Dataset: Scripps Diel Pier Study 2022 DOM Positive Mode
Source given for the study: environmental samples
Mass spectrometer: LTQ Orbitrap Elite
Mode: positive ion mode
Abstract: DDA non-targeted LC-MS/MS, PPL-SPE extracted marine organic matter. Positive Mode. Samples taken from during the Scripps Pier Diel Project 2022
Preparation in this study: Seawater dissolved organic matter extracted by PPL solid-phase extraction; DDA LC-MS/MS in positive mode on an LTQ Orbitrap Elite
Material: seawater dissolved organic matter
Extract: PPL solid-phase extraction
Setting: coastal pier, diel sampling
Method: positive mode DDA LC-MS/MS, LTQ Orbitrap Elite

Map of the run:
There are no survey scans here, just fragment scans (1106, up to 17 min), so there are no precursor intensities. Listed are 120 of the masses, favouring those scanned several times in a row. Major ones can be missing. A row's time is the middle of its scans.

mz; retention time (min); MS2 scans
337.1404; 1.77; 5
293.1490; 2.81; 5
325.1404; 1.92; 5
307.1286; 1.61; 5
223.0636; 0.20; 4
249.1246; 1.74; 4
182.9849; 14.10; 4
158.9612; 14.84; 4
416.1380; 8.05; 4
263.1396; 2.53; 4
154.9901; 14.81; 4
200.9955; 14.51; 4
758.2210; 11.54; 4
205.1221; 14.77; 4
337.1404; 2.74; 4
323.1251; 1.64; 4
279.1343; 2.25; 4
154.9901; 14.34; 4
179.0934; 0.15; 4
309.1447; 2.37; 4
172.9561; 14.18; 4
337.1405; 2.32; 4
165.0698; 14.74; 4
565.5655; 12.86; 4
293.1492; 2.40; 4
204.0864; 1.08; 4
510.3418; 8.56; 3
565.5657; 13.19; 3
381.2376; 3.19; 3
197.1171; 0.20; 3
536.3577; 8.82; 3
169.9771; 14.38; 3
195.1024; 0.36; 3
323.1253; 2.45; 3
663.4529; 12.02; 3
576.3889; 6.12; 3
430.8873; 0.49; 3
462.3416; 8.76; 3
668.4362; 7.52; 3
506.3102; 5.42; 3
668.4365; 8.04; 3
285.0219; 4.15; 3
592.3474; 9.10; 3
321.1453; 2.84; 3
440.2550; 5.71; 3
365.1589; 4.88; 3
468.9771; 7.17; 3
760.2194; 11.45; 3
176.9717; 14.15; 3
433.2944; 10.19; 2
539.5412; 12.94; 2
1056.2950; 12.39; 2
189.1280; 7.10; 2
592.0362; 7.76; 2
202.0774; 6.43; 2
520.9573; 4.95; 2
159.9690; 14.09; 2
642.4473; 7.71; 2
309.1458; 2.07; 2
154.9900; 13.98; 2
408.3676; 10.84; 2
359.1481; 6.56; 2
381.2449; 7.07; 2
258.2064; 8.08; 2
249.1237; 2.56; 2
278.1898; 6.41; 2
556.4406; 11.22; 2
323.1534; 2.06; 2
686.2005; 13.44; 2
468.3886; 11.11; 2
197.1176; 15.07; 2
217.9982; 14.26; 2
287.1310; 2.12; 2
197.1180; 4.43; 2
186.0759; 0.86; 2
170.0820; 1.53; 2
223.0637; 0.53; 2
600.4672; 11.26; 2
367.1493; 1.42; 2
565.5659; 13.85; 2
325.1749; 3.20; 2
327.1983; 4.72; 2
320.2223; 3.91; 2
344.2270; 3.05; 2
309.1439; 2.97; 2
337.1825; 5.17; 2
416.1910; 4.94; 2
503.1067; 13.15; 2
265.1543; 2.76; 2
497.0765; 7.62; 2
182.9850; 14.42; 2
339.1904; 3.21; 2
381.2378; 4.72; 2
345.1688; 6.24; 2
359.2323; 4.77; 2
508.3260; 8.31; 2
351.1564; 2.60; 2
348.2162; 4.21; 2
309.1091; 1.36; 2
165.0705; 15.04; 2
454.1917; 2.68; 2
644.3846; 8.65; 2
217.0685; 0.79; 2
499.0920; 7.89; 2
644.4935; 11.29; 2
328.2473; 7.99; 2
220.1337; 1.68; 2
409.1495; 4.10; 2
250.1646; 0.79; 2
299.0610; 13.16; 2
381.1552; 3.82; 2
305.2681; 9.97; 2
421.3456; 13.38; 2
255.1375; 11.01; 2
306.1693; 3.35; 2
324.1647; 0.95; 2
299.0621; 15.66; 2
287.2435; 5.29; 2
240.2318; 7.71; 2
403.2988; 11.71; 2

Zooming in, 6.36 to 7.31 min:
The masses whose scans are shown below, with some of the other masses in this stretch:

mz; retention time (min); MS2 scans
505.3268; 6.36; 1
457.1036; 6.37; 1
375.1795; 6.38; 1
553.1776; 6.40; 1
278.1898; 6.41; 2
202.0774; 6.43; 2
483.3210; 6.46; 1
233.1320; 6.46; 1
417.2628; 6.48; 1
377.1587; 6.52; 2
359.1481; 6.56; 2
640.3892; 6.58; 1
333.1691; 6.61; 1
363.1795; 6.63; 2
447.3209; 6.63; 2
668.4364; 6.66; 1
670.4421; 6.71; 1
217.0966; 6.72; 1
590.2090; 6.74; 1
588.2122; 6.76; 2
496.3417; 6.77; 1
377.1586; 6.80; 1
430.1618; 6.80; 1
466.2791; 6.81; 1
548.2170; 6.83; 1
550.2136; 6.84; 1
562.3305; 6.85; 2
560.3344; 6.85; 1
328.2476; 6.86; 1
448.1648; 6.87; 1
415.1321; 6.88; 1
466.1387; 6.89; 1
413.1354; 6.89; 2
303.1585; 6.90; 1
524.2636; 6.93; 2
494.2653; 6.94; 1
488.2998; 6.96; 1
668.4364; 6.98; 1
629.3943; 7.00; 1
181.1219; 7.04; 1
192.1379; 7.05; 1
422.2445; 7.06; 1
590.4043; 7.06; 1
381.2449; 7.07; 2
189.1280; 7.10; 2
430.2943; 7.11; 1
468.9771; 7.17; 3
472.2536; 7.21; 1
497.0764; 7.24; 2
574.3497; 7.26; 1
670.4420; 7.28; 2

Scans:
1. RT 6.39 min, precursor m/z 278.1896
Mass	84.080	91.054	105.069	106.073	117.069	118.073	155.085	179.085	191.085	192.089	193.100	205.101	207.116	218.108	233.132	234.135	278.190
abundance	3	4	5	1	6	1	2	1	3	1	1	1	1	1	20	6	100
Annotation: Putatively Amitriptyline (C20H23N, [M+H]+): C1Cc2ccccc2C(=CCCN(C)C)c2ccccc21.
Peak assignments: 278.190 C20H24N+ precursor; 233.132 C18H17+ loss of C2H7N; 205.101 C16H13+ loss of C4H11N; 191.085 C15H11+ loss of C5H13N; 179.085 C14H11+ loss of C6H13N; 155.085 C12H11+ loss of C8H13N; 117.069 C9H9+ loss of C11H15N; 105.069 C8H9+ loss of C12H15N; 91.054 C7H7+ benzyl/tropylium; 84.080 C5H10N+ loss of C15H14

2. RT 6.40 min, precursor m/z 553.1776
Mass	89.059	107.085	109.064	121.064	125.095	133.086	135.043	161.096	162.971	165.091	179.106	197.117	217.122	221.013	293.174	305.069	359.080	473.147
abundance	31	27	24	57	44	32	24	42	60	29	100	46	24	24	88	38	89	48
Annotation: By mass alone: 133.086 C6H13O3+, 125.095 C8H13O+, 121.064 C8H9O+, 109.064 C7H9O+, 107.085 C8H11+, 89.059 C4H9O2+.

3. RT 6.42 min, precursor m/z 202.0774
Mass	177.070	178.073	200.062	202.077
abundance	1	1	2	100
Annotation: Likely calcium adduct ion: CaC10H14N2+.

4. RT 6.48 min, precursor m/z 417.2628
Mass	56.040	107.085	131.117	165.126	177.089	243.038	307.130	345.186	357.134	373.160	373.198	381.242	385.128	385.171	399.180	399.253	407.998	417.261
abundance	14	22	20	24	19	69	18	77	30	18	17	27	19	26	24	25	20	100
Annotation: Tentative composition C25H37O5+.

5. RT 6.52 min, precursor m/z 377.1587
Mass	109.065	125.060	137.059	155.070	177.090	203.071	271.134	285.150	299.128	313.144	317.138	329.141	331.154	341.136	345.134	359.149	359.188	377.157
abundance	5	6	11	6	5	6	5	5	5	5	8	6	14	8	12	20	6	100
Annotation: Ion formula C20H25O7+; adduct and structure open.

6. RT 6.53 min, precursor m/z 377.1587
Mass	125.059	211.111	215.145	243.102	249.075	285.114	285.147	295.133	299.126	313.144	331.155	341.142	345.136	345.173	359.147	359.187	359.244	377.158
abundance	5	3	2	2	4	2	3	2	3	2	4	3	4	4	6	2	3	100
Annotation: Ion formula C20H25O7+; adduct and structure open.

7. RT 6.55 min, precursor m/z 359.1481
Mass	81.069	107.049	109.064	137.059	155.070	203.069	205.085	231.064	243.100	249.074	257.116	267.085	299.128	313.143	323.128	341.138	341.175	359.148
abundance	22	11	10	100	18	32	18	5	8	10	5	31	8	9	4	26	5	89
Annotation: Ion formula C20H23O6+; adduct and structure open.
Peak assignments: 359.148 C20H23O6+ precursor; 341.138 C20H21O5+ loss of H2O; 313.143 C19H21O4+ loss of CH2O2; 267.085 C13H15O6+ loss of C7H8; 257.116 C16H17O3+ loss of C4H6O3; 249.074 C13H13O5+ loss of C7H10O; 243.100 C15H15O3+ loss of C5H8O3; 231.064 C13H11O4+ loss of C7H12O2; 205.085 C12H13O3+ loss of C8H10O3; 203.069 C12H11O3+ loss of C8H12O3; 155.070 C8H11O3+; 137.059 C8H9O2+; 109.064 C7H9O+; 107.049 C7H7O+; 81.069 C6H9+

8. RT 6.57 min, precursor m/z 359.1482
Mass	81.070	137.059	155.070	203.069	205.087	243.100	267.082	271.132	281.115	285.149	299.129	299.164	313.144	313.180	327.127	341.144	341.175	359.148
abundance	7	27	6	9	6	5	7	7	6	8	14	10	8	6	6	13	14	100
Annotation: Ion formula C20H23O6+; adduct and structure open.

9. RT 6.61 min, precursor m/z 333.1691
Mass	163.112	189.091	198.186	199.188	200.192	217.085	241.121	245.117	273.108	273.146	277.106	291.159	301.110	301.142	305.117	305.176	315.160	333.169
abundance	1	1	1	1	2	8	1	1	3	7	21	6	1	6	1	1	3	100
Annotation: Ion formula C19H25O5+; adduct and structure open.
Peak assignments: 333.169 C19H25O5+ precursor; 301.142 C18H21O4+ loss of CH4O; 291.159 C17H23O4+ loss of C2H2O; 277.106 C15H17O5+ loss of C4H8; 245.117 C15H17O3+ loss of C4H8O2; 241.121 C16H17O2+ loss of C3H8O3; 217.085 C13H13O3+ loss of C6H12O2; 189.091 C12H13O2+ loss of C7H12O3; 163.112 C11H15O+ loss of C8H10O4

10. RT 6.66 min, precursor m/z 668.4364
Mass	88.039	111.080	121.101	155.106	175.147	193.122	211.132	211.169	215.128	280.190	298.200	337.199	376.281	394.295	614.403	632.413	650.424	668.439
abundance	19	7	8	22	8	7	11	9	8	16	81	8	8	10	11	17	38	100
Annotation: Neutral losses: H2O to 650.424, 2 H2O to 632.413, 3 H2O to 614.403. By mass alone: 155.106 C9H15O2+, 121.101 C9H13+, 111.080 C7H11O+, 88.039 C3H6NO2+.

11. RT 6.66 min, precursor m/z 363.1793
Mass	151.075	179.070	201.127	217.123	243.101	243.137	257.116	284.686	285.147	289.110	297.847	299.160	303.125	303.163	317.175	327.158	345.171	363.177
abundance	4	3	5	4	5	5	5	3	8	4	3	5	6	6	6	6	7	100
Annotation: C20H27O6+; most likely C20H26O6 as [M+H]+. No structure assigned.

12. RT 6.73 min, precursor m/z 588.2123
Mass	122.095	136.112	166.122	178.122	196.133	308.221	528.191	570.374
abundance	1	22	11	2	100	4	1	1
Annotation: Level 4: C22H38NO17+.
Peak assignments: 196.133 C11H18NO2+; 166.122 C10H16NO+; 136.112 C9H14N+

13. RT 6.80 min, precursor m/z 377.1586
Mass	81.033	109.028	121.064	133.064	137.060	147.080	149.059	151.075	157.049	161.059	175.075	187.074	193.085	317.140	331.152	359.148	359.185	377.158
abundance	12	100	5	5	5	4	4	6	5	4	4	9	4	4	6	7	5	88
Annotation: Ion formula C20H25O7+; adduct and structure open.
Peak assignments: 377.158 C20H25O7+ precursor; 359.148 C20H23O6+ loss of H2O; 331.152 C19H23O5+ loss of CH2O2; 187.074 C12H11O2+ loss of C8H14O5; 175.075 C11H11O2+; 157.049 C7H9O4+; 151.075 C9H11O2+; 137.060 C8H9O2+; 133.064 C9H9O+; 121.064 C8H9O+; 109.028 C6H5O2+; 81.033 C5H5O+

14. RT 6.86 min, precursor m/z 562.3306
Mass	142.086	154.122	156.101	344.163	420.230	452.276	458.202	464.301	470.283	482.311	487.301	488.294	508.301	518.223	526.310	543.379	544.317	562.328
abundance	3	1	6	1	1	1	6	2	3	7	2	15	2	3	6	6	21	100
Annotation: Formula candidates: C30H48N3O5S+, score 0.08. Neutral losses: H2O to 544.317. By mass alone: 156.101 C8H14NO2+, 142.086 C7H12NO2+.

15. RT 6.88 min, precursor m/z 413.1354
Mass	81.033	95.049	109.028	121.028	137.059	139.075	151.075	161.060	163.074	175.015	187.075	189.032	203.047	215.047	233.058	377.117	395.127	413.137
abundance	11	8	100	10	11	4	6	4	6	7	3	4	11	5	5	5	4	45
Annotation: By mass alone: 109.028 C6H5O2+, 95.049 C6H7O+, 81.033 C5H5O+.

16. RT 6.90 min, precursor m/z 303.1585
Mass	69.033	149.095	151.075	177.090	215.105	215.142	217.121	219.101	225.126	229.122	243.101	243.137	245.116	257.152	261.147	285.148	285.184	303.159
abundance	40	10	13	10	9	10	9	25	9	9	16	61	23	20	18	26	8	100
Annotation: Ion formula C18H23O4+; adduct and structure open.
Peak assignments: 303.159 C18H23O4+ precursor; 285.148 C18H21O3+ loss of H2O; 261.147 C16H21O3+ loss of C2H2O; 257.152 C17H21O2+ loss of CH2O2; 245.116 C15H17O3+ loss of C3H6O; 243.137 C16H19O2+ loss of C2H4O2; 243.101 C15H15O3+ loss of C3H8O; 229.122 C15H17O2+ loss of C3H6O2; 225.126 C16H17O+ loss of C2H6O3; 219.101 C13H15O3+ loss of C5H8O; 217.121 C14H17O2+ loss of C4H6O2; 215.142 C15H19O+ loss of C3H4O3; 215.105 C14H15O2+ loss of C4H8O2; 177.090 C11H13O2+ loss of C7H10O2; 151.075 C9H11O2+ loss of C9H12O2; 149.095 C10H13O+ loss of C8H10O3; 69.033 C4H5O+

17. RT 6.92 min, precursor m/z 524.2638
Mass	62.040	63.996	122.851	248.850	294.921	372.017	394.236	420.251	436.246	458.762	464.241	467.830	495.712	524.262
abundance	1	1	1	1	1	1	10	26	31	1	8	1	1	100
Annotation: Tentative composition C30H38NO7+.
Peak assignments: 524.262 C30H38NO7+ precursor; 464.241 C28H34NO5+ loss of C2H4O2; 436.246 C27H34NO4+ loss of C3H4O3; 420.251 C27H34NO3+ loss of C3H4O4; 394.236 C25H32NO3+ loss of C5H6O4

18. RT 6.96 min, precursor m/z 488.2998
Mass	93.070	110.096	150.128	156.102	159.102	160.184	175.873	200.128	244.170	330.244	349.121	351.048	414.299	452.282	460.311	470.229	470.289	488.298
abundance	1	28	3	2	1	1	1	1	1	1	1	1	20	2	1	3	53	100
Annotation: Ion formula C28H42NO6+; adduct and structure open.
Peak assignments: 488.298 C28H42NO6+ precursor; 470.289 C28H40NO5+ loss of H2O; 414.299 C26H40NO3+ loss of C2H2O3; 156.102 C8H14NO2+; 150.128 C10H16N+; 110.096 C7H12N+

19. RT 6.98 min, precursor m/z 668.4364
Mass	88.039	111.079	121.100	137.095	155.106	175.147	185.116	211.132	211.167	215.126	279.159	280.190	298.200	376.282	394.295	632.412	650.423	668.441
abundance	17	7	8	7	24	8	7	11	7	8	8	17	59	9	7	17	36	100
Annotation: Neutral losses: H2O to 650.423. By mass alone: 155.106 C9H15O2+, 137.095 C9H13O+, 121.100 C9H13+, 88.039 C3H6NO2+.

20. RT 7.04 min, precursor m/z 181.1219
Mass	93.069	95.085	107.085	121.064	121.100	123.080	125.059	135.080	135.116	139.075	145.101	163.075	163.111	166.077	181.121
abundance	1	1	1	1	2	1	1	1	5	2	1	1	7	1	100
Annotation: Formula C11H16O2, ion [M+H]+. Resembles Dihydroactinidiolide (CC1(C)CCCC2(C)OC(=O)C=C12) but not peak for peak; possibly an isomer.
Peak assignments: 181.121 C11H17O2+ precursor; 163.111 C11H15O+ loss of H2O; 145.101 C11H13+ loss of 2 H2O; 139.075 C8H11O2+ loss of C3H6; 135.116 C10H15+ loss of CH2O2; 125.059 C7H9O2+ loss of C4H8; 123.080 C8H11O+ loss of C3H6O; 121.100 C9H13+ loss of C2H4O2; 107.085 C8H11+ loss of C3H6O2; 95.085 C7H11+ loss of C4H6O2; 93.069 C7H9+ loss of C4H8O2

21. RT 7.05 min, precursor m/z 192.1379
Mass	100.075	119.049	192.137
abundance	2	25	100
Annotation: Ion formula C12H18NO+; adduct and structure open.
Peak assignments: 192.137 C12H18NO+ precursor; 119.049 C8H7O+ loss of C4H11N; 100.075 C5H10NO+ loss of C7H8

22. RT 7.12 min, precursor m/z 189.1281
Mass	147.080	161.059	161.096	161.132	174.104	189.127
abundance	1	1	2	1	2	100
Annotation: C13H17O+; most likely C13H16O as [M+H]+. No structure assigned.
Peak assignments: 189.127 C13H17O+ precursor; 174.104 C12H14O+•; 161.132 C12H17+ loss of CO; 161.096 C11H13O+ loss of C2H4; 147.080 C10H11O+ loss of C3H6

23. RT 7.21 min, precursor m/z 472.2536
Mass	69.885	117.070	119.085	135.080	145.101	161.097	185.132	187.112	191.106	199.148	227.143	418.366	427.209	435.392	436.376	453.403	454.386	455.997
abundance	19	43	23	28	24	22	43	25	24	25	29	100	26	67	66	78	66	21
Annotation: By mass alone: 145.101 C11H13+, 135.080 C9H11O+, 119.085 C9H11+, 117.070 C9H9+.

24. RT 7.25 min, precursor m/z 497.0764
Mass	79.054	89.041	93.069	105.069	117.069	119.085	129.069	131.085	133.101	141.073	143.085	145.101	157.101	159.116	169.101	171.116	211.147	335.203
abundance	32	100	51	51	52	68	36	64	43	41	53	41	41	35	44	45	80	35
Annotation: By mass alone: 171.116 C13H15+, 169.101 C13H13+, 159.116 C12H15+, 157.101 C12H13+, 145.101 C11H13+, 143.085 C11H11+, 133.101 C10H13+, 131.085 C10H11+, 129.069 C10H9+, 119.085 C9H11+, 117.069 C9H9+, 105.069 C8H9+, 93.069 C7H9+, 79.054 C6H7+.

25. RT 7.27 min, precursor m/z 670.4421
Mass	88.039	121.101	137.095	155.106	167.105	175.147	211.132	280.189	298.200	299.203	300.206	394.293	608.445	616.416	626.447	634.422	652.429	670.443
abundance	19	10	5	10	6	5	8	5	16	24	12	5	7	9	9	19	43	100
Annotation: Tentative composition C36H62NO10+. What was isolated is the M+2 isotope of that ion.

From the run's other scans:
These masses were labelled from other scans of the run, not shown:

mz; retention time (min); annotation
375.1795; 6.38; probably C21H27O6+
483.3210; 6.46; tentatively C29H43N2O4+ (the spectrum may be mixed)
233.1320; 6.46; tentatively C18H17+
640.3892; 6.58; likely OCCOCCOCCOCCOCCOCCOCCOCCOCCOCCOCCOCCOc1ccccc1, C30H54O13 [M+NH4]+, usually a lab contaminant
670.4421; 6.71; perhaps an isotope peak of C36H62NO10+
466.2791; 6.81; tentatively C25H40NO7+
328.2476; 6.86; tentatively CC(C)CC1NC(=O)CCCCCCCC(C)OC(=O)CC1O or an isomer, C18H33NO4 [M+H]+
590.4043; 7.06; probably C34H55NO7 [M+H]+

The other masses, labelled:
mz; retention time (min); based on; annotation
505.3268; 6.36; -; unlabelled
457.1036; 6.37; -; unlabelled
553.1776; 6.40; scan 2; unlabelled
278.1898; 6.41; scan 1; putatively Amitriptyline, C20H23N [M+H]+
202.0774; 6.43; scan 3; probably a calcium adduct ion
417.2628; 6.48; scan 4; tentatively C25H37O5+
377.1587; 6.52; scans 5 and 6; probably C20H25O7+
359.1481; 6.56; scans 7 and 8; C20H23O6+
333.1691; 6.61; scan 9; C19H25O5+
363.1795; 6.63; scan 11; probably C20H26O6 [M+H]+
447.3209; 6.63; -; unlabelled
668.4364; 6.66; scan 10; unlabelled
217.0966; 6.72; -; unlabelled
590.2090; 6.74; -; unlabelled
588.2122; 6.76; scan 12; C22H38NO17+
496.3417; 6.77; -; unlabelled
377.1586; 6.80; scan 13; C20H25O7+
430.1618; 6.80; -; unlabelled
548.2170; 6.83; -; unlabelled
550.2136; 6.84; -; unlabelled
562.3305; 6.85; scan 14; unlabelled
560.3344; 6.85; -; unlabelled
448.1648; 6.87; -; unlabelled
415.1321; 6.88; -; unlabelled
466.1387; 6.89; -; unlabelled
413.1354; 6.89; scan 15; unlabelled
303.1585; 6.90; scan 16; C18H23O4+
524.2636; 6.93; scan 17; tentatively C30H38NO7+
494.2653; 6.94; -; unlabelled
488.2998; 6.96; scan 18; C28H42NO6+
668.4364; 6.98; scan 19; unlabelled
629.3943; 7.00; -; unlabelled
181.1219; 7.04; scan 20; tentatively Dihydroactinidiolide or an isomer, C11H16O2 [M+H]+
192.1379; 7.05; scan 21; C12H18NO+
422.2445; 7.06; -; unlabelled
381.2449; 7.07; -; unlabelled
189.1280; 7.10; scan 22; probably C13H16O [M+H]+
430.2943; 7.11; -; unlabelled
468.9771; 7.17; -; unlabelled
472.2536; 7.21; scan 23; unlabelled
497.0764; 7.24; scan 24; unlabelled
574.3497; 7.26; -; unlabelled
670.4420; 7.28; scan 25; perhaps an isotope peak of C36H62NO10+